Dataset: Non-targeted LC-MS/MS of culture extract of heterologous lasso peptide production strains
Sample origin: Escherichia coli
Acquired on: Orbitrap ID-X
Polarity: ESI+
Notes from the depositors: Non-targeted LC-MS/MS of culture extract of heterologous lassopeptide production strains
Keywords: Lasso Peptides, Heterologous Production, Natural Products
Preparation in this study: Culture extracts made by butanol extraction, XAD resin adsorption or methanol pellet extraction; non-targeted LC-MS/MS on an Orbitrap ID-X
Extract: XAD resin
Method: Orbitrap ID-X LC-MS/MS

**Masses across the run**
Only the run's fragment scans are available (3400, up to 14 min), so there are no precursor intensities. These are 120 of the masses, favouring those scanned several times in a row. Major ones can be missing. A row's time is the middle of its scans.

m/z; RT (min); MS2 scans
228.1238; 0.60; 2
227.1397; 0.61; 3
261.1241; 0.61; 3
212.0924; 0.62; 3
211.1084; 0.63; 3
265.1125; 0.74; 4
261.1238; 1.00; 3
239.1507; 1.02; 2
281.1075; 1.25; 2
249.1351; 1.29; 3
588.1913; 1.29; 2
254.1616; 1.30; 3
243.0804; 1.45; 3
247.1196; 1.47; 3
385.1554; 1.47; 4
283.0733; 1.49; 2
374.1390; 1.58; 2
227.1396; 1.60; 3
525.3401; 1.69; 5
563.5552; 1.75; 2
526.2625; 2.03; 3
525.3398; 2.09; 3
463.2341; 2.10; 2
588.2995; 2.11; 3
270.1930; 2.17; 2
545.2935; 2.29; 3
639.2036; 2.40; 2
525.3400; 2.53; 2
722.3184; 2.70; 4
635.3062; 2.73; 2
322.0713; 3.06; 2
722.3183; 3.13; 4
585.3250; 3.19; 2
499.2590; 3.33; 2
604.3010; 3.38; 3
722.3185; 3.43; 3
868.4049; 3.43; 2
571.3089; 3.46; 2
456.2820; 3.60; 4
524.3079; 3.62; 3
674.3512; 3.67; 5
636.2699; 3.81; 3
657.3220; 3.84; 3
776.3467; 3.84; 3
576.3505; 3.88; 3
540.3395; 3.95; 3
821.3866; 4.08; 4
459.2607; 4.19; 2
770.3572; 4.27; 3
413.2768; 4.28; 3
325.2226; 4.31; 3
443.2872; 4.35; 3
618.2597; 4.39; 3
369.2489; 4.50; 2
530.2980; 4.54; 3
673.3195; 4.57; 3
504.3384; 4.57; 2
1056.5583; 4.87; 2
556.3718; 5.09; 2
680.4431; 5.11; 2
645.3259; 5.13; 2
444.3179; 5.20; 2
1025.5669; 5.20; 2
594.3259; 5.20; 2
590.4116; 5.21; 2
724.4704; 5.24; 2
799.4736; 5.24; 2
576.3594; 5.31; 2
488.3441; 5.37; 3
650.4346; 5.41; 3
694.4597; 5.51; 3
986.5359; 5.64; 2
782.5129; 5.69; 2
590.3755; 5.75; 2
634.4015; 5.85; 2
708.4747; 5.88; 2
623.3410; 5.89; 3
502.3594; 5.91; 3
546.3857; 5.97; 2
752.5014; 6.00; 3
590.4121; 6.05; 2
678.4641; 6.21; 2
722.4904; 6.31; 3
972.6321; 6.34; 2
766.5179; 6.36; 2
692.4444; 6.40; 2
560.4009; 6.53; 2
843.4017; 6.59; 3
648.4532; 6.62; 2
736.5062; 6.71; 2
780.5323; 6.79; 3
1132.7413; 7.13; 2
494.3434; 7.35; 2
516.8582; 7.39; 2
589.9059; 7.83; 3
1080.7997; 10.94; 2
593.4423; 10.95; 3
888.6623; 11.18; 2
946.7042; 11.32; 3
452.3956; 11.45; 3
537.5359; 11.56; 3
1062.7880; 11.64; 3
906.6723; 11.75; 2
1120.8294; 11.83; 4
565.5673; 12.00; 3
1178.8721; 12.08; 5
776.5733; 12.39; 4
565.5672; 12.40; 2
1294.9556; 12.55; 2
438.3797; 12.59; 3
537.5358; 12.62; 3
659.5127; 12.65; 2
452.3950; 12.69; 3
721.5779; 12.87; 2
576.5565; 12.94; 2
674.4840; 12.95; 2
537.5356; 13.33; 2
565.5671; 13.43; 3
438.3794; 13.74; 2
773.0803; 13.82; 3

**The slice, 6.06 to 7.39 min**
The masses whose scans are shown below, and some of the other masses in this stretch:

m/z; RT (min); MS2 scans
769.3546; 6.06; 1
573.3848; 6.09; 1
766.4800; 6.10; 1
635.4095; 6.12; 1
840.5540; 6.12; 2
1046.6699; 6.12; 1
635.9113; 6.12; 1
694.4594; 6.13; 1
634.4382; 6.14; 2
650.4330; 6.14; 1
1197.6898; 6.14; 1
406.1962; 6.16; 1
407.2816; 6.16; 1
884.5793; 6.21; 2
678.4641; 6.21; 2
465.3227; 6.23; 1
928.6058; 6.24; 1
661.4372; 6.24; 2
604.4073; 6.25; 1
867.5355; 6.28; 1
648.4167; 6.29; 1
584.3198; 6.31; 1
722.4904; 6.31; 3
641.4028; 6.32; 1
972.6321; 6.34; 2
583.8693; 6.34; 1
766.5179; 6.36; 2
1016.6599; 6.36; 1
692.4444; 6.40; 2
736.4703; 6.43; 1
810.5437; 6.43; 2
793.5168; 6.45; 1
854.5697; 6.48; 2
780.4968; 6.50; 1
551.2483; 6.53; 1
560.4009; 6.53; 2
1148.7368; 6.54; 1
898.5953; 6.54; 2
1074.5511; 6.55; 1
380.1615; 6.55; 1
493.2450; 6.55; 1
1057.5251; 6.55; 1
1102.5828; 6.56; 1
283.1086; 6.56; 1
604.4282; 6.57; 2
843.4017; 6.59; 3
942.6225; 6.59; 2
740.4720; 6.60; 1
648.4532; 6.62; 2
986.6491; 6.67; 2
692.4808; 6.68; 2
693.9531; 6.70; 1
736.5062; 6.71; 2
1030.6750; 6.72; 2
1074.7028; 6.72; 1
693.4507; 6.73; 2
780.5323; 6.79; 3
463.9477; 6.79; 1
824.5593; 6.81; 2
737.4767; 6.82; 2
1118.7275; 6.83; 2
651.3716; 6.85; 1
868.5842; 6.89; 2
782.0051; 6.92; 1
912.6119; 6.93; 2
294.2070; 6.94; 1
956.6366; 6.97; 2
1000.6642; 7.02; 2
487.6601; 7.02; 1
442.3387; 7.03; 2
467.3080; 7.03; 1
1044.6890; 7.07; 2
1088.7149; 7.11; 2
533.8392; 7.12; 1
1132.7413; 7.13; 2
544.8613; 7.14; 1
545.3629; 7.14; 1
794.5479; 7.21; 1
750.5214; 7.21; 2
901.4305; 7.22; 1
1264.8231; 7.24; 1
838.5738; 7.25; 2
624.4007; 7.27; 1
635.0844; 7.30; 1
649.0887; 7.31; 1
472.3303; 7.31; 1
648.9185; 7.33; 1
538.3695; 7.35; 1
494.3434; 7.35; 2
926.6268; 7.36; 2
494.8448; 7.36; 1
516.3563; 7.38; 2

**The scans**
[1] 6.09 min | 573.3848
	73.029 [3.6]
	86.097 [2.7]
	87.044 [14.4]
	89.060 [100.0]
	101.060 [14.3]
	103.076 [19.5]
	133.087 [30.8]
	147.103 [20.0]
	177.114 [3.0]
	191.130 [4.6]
Composition C27H57O12+; not identified further. Likely class: Organooxygen compounds.
Fragment ions:
  87.044 = C4H7O2+
  89.060 = C4H9O2+
  101.060 = C5H9O2+
  103.076 = C5H11O2+
  147.103 = C7H15O3+

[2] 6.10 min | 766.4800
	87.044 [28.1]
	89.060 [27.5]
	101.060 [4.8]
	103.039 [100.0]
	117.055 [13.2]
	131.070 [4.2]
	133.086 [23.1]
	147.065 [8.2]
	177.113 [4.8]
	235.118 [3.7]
[M+NH4]+ of C34H68O17; best candidate, uncertain: CC(C)(C)OC(=O)COCCOCCOCCOCCOCCOCCOCCOCCOCCOCCOCCOCCOCCOCCO. Likely class: Carboxylic acids and derivatives.
Structure candidates for C34H68O17 [M+NH4]+, most likely first:
  CC(C)(C)OC(=O)COCCOCCOCCOCCOCCOCCOCCOCCOCCOCCOCCOCCOCCOCCO: 52%
  other: 48%
Fragment ions:
  87.044 = C4H7O2+
  89.060 = C4H9O2+
  101.060 = C5H9O2+
  103.039 = C4H7O3+
  117.055 = C5H9O3+
  131.070 = C6H11O3+
  147.065 = C6H11O4+
  177.113 = C8H17O4+

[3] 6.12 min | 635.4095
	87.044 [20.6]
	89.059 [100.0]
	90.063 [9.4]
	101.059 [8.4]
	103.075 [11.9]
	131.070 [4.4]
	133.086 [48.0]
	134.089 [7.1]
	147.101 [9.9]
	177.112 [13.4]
Small ions: 89.059 C4H9O2+, 87.044 C4H7O2+. Possible markers: 89.059 (polyethylene glycol unit).

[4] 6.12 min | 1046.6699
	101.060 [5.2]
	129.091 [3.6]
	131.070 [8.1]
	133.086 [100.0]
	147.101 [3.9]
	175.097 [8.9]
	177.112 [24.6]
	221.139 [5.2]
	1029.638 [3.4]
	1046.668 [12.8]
Small ions: 131.070 C6H11O3+, 101.060 C5H9O2+.

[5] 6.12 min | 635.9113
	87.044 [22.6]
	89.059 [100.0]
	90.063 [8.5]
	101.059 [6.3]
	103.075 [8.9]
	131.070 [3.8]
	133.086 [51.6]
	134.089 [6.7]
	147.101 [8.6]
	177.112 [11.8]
Small ions: 147.101 C7H15O3+, 89.059 C4H9O2+, 87.044 C4H7O2+. Possible markers: 89.059 (polyethylene glycol unit).

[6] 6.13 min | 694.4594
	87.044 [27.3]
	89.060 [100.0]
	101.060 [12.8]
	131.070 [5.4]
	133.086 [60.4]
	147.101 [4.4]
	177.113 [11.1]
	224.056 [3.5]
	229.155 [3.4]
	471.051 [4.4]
Ion C31H68NO15+, likely [M+NH4]+ of C31H64O15; structure open.
Fragment ions:
  87.044 = C4H7O2+
  89.060 = C4H9O2+
  101.060 = C5H9O2+
  131.070 = C6H11O3+
  147.101 = C7H15O3+
  177.113 = C8H17O4+

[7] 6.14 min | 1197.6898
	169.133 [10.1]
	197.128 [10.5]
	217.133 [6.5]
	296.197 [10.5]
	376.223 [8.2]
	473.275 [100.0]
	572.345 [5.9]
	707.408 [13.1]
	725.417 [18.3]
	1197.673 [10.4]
Tentative composition C58H93N12O15+.
Fragment ions:
  169.133 = C9H17N2O+
  197.128 = C10H17N2O2+
  217.133 = C13H17N2O+
  296.197 = C15H26N3O3+

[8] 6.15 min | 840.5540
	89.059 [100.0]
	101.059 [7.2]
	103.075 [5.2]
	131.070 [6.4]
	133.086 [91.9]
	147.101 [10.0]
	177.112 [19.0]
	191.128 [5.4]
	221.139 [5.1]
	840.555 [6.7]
Tentative composition C38H82NO18+.
Fragment ions:
  89.059 = C4H9O2+
  101.059 = C5H9O2+
  103.075 = C5H11O2+
  131.070 = C6H11O3+
  147.101 = C7H15O3+
  177.112 = C8H17O4+
  191.128 = C9H19O4+
  221.139 = C10H21O5+
  840.555 = C38H82NO18+ precursor

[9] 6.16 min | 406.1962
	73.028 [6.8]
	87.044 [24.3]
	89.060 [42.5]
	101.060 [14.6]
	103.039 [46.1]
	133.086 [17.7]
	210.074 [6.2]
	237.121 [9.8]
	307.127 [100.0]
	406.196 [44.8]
Small ions: 103.039 C4H7O3+, 101.060 C5H9O2+, 89.060 C4H9O2+, 87.044 C4H7O2+, 73.028 C3H5O2+. Possible markers: 89.060 (polyethylene glycol unit).

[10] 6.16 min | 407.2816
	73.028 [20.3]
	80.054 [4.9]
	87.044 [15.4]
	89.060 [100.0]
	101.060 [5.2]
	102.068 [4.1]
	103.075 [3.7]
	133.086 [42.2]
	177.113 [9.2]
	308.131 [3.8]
Small ions: 101.060 C5H9O2+, 89.060 C4H9O2+, 87.044 C4H7O2+, 73.028 C3H5O2+. Possible markers: 89.060 (polyethylene glycol unit). Ranked ion formulas (unconfirmed): C24H39O5+, score 0.32.

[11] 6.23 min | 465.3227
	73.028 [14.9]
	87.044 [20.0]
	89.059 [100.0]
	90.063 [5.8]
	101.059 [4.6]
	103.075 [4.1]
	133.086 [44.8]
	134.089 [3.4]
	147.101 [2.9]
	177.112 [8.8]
Ranked ion formulas (unconfirmed): C27H45O6+, score 0.78. If C27H45O6+: assigned product ions: 103.075 C5H11O2+, 101.059 C5H9O2+, 87.044 C4H7O2+, 73.028 C3H5O2+.

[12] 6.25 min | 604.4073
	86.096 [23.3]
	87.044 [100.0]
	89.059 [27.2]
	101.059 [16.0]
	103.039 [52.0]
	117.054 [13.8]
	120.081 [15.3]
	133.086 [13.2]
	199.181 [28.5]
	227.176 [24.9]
Composition C32H54N5O6+; not identified further.
Fragment ions:
  86.096 = C5H12N+
  87.044 = C4H7O2+
  101.059 = C5H9O2+
  103.039 = C4H7O3+
  117.054 = C5H9O3+
  120.081 = C8H10N+
  199.181 = C11H23N2O+
  227.176 = C12H23N2O2+

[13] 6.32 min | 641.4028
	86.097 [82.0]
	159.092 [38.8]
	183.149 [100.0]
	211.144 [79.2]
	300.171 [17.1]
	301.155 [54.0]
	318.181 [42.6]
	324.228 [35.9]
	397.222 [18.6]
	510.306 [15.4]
Ion C34H53N6O6+, likely [M+H]+ of C34H52N6O6; structure open. Likely class: Polypeptides.
Fragment ions:
  86.097 = C5H12N+
  159.092 = C10H11N2+
  183.149 = C10H19N2O+
  211.144 = C11H19N2O2+
  300.171 = C17H22N3O2+
  301.155 = C17H21N2O3+
  318.181 = C17H24N3O3+
  324.228 = C17H30N3O3+
  397.222 = C19H31N3O6+•
  510.306 = C28H40N5O4+ loss of C6H13NO2

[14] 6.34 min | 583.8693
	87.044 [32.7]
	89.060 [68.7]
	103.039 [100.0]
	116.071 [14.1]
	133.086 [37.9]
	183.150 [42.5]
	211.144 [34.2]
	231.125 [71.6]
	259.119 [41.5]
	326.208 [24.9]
Small ions: 116.071 C5H10NO2+, 103.039 C4H7O3+, 89.060 C4H9O2+, 87.044 C4H7O2+. Possible markers: 89.060 (polyethylene glycol unit).

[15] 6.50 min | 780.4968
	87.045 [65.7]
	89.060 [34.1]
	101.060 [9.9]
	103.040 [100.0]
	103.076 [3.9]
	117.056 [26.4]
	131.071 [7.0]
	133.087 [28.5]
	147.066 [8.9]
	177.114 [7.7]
Ion C35H74NO17+, likely [M+NH4]+ of C35H70O17; structure open.
Structure candidates for C35H70O17 [M+NH4]+, most likely first:
  COCCOCCOCCOCCOCCOCCOCCOCCOCCOCCOCCOCCOCCOCCOCC(=O)OC(C)(C)C: 34%
  CC(C)(C)OC(=O)CCOCCOCCOCCOCCOCCOCCOCCOCCOCCOCCOCCOCCOCCOCCO: 4%
  other: 62%
Fragment ions:
  87.045 = C4H7O2+
  89.060 = C4H9O2+
  101.060 = C5H9O2+
  103.040 = C4H7O3+
  117.056 = C5H9O3+
  131.071 = C6H11O3+

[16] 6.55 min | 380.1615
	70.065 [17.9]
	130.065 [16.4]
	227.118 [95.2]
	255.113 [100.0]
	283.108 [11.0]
Composition C21H22N3O4+; not identified further.
Fragment ions:
  70.065 = C4H8N+
  130.065 = C9H8N+
  227.118 = C14H15N2O+ loss of C7H7NO3
  255.113 = C15H15N2O2+ loss of C6H7NO2
  283.108 = C16H15N2O3+ loss of C5H7NO

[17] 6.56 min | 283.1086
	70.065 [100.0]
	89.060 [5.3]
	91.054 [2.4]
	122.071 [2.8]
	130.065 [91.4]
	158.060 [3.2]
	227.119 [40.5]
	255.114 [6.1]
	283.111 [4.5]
Formula only (level 4): ion C16H15N2O3+; adduct uncertain.
Fragment ions:
  70.065 = C4H8N+
  130.065 = C9H8N+ loss of C7H7NO3
  227.119 = C14H15N2O+ loss of C2O2
  283.111 = C16H15N2O3+ precursor

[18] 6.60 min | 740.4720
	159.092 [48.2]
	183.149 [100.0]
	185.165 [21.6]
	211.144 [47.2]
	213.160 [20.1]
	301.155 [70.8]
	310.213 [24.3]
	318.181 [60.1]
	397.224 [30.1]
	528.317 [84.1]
Ion C39H62N7O7+, likely [M+H]+ of C39H61N7O7; structure open. Likely class: Polypeptides.
Fragment ions:
  159.092 = C10H11N2+
  183.149 = C10H19N2O+
  185.165 = C10H21N2O+
  211.144 = C11H19N2O2+
  213.160 = C11H21N2O2+
  301.155 = C17H21N2O3+
  310.213 = C16H28N3O3+
  318.181 = C17H24N3O3+

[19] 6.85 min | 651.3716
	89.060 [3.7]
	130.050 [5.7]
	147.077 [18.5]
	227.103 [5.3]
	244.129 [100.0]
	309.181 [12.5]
Composition C31H51N6O9+; not identified further.
Fragment ions:
  130.050 = C5H8NO3+
  147.077 = C5H11N2O3+
  227.103 = C10H15N2O4+
  244.129 = C10H18N3O4+

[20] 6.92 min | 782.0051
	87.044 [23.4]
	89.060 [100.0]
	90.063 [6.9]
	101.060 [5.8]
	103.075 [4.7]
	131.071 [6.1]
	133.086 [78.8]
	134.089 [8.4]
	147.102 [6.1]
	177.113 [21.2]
Small ions: 147.102 C7H15O3+, 131.071 C6H11O3+, 101.060 C5H9O2+, 89.060 C4H9O2+, 87.044 C4H7O2+. Possible markers: 89.060 (polyethylene glycol unit).

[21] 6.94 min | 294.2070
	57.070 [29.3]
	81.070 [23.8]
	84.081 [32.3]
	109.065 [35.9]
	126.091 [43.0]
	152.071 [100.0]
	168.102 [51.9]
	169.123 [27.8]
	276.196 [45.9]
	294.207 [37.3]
Composition C17H28NO3+; not identified further. Likely class: Pyrans.
Fragment ions:
  57.070 = C4H9+
  81.070 = C6H9+
  84.081 = C5H10N+
  109.065 = C7H9O+ loss of C10H19NO2
  126.091 = C7H12NO+ loss of C10H16O2
  152.071 = C8H10NO2+ loss of C9H18O
  168.102 = C9H14NO2+ loss of C8H14O
  169.123 = C10H17O2+ loss of C7H11NO
  276.196 = C17H26NO2+ loss of H2O
  294.207 = C17H28NO3+ precursor

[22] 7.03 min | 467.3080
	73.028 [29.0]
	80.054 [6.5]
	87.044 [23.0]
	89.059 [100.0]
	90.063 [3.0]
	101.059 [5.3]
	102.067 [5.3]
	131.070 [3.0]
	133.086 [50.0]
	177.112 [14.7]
Small ions: 89.059 C4H9O2+, 87.044 C4H7O2+, 73.028 C3H5O2+. Possible markers: 89.059 (polyethylene glycol unit).

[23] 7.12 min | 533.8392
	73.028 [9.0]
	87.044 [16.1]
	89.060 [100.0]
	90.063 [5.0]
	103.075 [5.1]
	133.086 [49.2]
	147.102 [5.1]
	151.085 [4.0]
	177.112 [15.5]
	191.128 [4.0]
Small ions: 147.102 C7H15O3+, 103.075 C5H11O2+, 89.060 C4H9O2+, 87.044 C4H7O2+, 73.028 C3H5O2+. Possible markers: 89.060 (polyethylene glycol unit).

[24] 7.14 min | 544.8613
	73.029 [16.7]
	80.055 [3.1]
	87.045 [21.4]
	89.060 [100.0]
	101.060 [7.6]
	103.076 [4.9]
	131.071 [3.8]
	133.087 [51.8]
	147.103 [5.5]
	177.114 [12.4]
Small ions: 101.060 C5H9O2+, 89.060 C4H9O2+, 87.045 C4H7O2+, 73.029 C3H5O2+. Possible markers: 89.060 (polyethylene glycol unit).

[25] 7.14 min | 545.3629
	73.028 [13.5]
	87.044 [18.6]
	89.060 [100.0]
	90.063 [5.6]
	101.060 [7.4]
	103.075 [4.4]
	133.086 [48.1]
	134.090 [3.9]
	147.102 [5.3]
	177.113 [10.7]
Small ions: 147.102 C7H15O3+, 101.060 C5H9O2+, 89.060 C4H9O2+, 87.044 C4H7O2+, 73.028 C3H5O2+. Possible markers: 89.060 (polyethylene glycol unit).

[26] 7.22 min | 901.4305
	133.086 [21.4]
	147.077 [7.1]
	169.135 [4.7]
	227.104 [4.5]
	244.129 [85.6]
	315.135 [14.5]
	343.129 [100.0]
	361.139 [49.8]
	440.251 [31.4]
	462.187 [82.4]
Small ions: 147.077 C5H11N2O3+.

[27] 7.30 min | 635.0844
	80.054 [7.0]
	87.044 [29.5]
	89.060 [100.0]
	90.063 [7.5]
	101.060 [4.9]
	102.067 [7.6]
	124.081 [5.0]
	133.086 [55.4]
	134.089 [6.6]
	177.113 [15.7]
Small ions: 89.060 C4H9O2+, 87.044 C4H7O2+. Possible markers: 89.060 (polyethylene glycol unit). Ranked ion formulas (unconfirmed): C22H23N2O20+, score 0.11.

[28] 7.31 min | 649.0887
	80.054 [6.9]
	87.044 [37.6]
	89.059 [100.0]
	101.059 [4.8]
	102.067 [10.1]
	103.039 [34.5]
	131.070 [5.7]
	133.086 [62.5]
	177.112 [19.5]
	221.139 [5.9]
Ranked ion formulas (unconfirmed): C24H25O21+, score 0.81. Top candidate: [M+H]+ of C24H24O21. If C24H25O21+: fragments: 177.112 C8H17O4+, 131.070 C6H11O3+, 103.039 C4H7O3+, 101.059 C5H9O2+, 89.059 C4H9O2+, 87.044 C4H7O2+.

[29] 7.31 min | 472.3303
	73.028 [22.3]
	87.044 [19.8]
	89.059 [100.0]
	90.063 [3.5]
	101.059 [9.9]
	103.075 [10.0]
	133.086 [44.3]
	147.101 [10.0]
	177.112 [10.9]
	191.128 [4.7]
Small ions: 147.101 C7H15O3+, 89.059 C4H9O2+, 87.044 C4H7O2+, 73.028 C3H5O2+. Possible markers: 89.059 (polyethylene glycol unit).

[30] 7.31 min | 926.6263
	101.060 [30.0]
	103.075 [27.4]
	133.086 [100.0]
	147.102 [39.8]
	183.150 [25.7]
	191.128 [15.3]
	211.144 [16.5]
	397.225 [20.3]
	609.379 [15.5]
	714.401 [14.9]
Small ions: 147.102 C7H15O3+, 103.075 C5H11O2+, 101.060 C5H9O2+.

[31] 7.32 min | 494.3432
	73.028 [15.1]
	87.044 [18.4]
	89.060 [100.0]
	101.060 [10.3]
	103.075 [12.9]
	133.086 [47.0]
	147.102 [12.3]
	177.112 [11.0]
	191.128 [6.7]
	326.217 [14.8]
Small ions: 147.102 C7H15O3+, 103.075 C5H11O2+, 101.060 C5H9O2+, 89.060 C4H9O2+, 87.044 C4H7O2+, 73.028 C3H5O2+. Possible markers: 89.060 (polyethylene glycol unit).

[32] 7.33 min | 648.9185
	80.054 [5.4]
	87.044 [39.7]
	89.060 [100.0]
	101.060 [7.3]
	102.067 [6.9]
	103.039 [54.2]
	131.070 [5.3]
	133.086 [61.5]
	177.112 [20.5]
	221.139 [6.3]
Small ions: 131.070 C6H11O3+, 103.039 C4H7O3+, 101.060 C5H9O2+, 89.060 C4H9O2+, 87.044 C4H7O2+. Possible markers: 89.060 (polyethylene glycol unit).

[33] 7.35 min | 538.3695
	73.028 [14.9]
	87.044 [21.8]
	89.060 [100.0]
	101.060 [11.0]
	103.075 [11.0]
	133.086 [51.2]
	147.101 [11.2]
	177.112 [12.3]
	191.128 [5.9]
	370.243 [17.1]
Small ions: 147.101 C7H15O3+, 103.075 C5H11O2+, 101.060 C5H9O2+, 89.060 C4H9O2+, 87.044 C4H7O2+, 73.028 C3H5O2+. Possible markers: 89.060 (polyethylene glycol unit).

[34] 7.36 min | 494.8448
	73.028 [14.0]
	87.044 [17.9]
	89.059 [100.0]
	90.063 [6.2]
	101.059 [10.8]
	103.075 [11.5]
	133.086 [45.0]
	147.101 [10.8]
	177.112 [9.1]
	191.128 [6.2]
Small ions: 147.101 C7H15O3+, 89.059 C4H9O2+, 87.044 C4H7O2+, 73.028 C3H5O2+. Possible markers: 89.059 (polyethylene glycol unit).

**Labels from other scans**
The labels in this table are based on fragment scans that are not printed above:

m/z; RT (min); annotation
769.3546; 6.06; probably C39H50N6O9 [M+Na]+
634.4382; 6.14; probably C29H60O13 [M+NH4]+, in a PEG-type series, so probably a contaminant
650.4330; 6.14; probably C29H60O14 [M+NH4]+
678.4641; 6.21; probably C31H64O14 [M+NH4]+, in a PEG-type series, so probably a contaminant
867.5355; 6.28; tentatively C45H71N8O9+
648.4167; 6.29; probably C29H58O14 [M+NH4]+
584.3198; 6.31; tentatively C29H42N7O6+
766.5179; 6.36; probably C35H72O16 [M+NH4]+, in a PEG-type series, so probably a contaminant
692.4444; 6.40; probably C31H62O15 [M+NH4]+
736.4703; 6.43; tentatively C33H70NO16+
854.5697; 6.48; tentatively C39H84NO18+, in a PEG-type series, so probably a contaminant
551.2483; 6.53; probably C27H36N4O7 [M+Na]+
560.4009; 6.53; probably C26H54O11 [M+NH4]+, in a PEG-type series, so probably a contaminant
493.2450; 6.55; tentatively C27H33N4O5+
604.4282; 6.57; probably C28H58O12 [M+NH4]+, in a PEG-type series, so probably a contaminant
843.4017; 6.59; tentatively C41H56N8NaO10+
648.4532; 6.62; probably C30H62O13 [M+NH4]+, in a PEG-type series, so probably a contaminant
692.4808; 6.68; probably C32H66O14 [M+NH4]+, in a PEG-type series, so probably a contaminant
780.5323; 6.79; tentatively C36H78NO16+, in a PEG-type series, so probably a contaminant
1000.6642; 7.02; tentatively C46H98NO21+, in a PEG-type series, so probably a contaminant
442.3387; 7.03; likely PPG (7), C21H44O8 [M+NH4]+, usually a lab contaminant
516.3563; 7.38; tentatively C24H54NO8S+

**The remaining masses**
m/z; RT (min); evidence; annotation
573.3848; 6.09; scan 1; C27H57O12+
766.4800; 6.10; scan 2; tentatively CC(C)(C)OC(=O)COCCOCCOCCOCCOCCOCCOCCOCCOCCOCCOCCOCCOCCOCCO, C34H68O17 [M+NH4]+, usually a lab contaminant
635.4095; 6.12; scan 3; not assigned
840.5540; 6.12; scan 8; tentatively C38H82NO18+, in a PEG-type series, so probably a contaminant
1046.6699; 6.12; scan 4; not assigned
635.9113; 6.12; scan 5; not assigned
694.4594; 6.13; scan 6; probably C31H64O15 [M+NH4]+
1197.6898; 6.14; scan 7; tentatively C58H93N12O15+
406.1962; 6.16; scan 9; not assigned
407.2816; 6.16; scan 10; not assigned
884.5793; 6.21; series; likely a PEG-type polymer or detergent, in a series 44.026 Da apart in neutral mass
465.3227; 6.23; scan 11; not assigned
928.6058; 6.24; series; likely a PEG-type polymer or detergent, in a series 44.026 Da apart in neutral mass
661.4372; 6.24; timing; probably [M+H]+ of the molecule that gives 678.4641 (C31H64O14), in a PEG-type series, so probably a contaminant
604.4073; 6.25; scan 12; C32H54N5O6+
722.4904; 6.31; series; likely a PEG-type polymer or detergent, in a series 44.026 Da apart in neutral mass
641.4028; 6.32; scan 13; probably C34H52N6O6 [M+H]+
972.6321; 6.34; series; likely a PEG-type polymer or detergent, in a series 44.026 Da apart in neutral mass
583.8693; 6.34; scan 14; not assigned
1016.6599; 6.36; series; likely a PEG-type polymer or detergent, in a series 44.026 Da apart in neutral mass
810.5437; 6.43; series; likely a PEG-type polymer or detergent, in a series 44.026 Da apart in neutral mass
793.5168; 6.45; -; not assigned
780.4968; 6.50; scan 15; probably C35H70O17 [M+NH4]+
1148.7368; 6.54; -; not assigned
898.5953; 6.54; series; likely a PEG-type polymer or detergent, in a series 44.026 Da apart in neutral mass
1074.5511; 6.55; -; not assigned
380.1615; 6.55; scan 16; C21H22N3O4+
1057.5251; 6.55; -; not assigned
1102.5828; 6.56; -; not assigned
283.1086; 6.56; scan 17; C16H15N2O3+
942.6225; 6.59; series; likely a PEG-type polymer or detergent, in a series 44.026 Da apart in neutral mass
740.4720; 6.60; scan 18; probably C39H61N7O7 [M+H]+
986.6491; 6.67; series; likely a PEG-type polymer or detergent, in a series 44.026 Da apart in neutral mass
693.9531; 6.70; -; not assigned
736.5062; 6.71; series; likely a PEG-type polymer or detergent, in a series 44.026 Da apart in neutral mass
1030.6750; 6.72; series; likely a PEG-type polymer or detergent, in a series 44.026 Da apart in neutral mass
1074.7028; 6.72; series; likely a PEG-type polymer or detergent, in a series 44.026 Da apart in neutral mass
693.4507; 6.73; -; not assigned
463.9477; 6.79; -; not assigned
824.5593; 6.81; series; likely a PEG-type polymer or detergent, in a series 44.026 Da apart in neutral mass
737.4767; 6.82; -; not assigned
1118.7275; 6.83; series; likely a PEG-type polymer or detergent, in a series 44.026 Da apart in neutral mass
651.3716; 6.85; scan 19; C31H51N6O9+
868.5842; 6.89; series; likely a PEG-type polymer or detergent, in a series 44.026 Da apart in neutral mass
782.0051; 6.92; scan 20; not assigned
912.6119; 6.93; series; likely a PEG-type polymer or detergent, in a series 44.026 Da apart in neutral mass
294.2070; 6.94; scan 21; C17H28NO3+
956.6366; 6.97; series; likely a PEG-type polymer or detergent, in a series 44.026 Da apart in neutral mass
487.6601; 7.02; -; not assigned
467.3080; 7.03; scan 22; not assigned
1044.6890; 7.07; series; likely a PEG-type polymer or detergent, in a series 44.026 Da apart in neutral mass
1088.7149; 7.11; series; likely a PEG-type polymer or detergent, in a series 44.026 Da apart in neutral mass
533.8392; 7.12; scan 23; not assigned
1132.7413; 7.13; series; likely a PEG-type polymer or detergent, in a series 44.026 Da apart in neutral mass
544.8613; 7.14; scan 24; not assigned
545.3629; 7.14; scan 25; not assigned
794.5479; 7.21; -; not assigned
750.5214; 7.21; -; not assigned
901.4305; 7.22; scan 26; not assigned
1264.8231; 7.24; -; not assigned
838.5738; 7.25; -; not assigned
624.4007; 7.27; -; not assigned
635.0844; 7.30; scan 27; not assigned
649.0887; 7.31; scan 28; not assigned
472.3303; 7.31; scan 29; not assigned
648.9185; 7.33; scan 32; not assigned
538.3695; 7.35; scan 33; not assigned
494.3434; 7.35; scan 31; not assigned
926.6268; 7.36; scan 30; not assigned
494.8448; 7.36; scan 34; not assigned

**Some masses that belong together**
- At 6.21 min, 2 masses probably come from one molecule, C31H64O14, in a PEG-type series, so probably a contaminant: 678.4641 [M+NH4]+ and 661.4372 [M+H]+.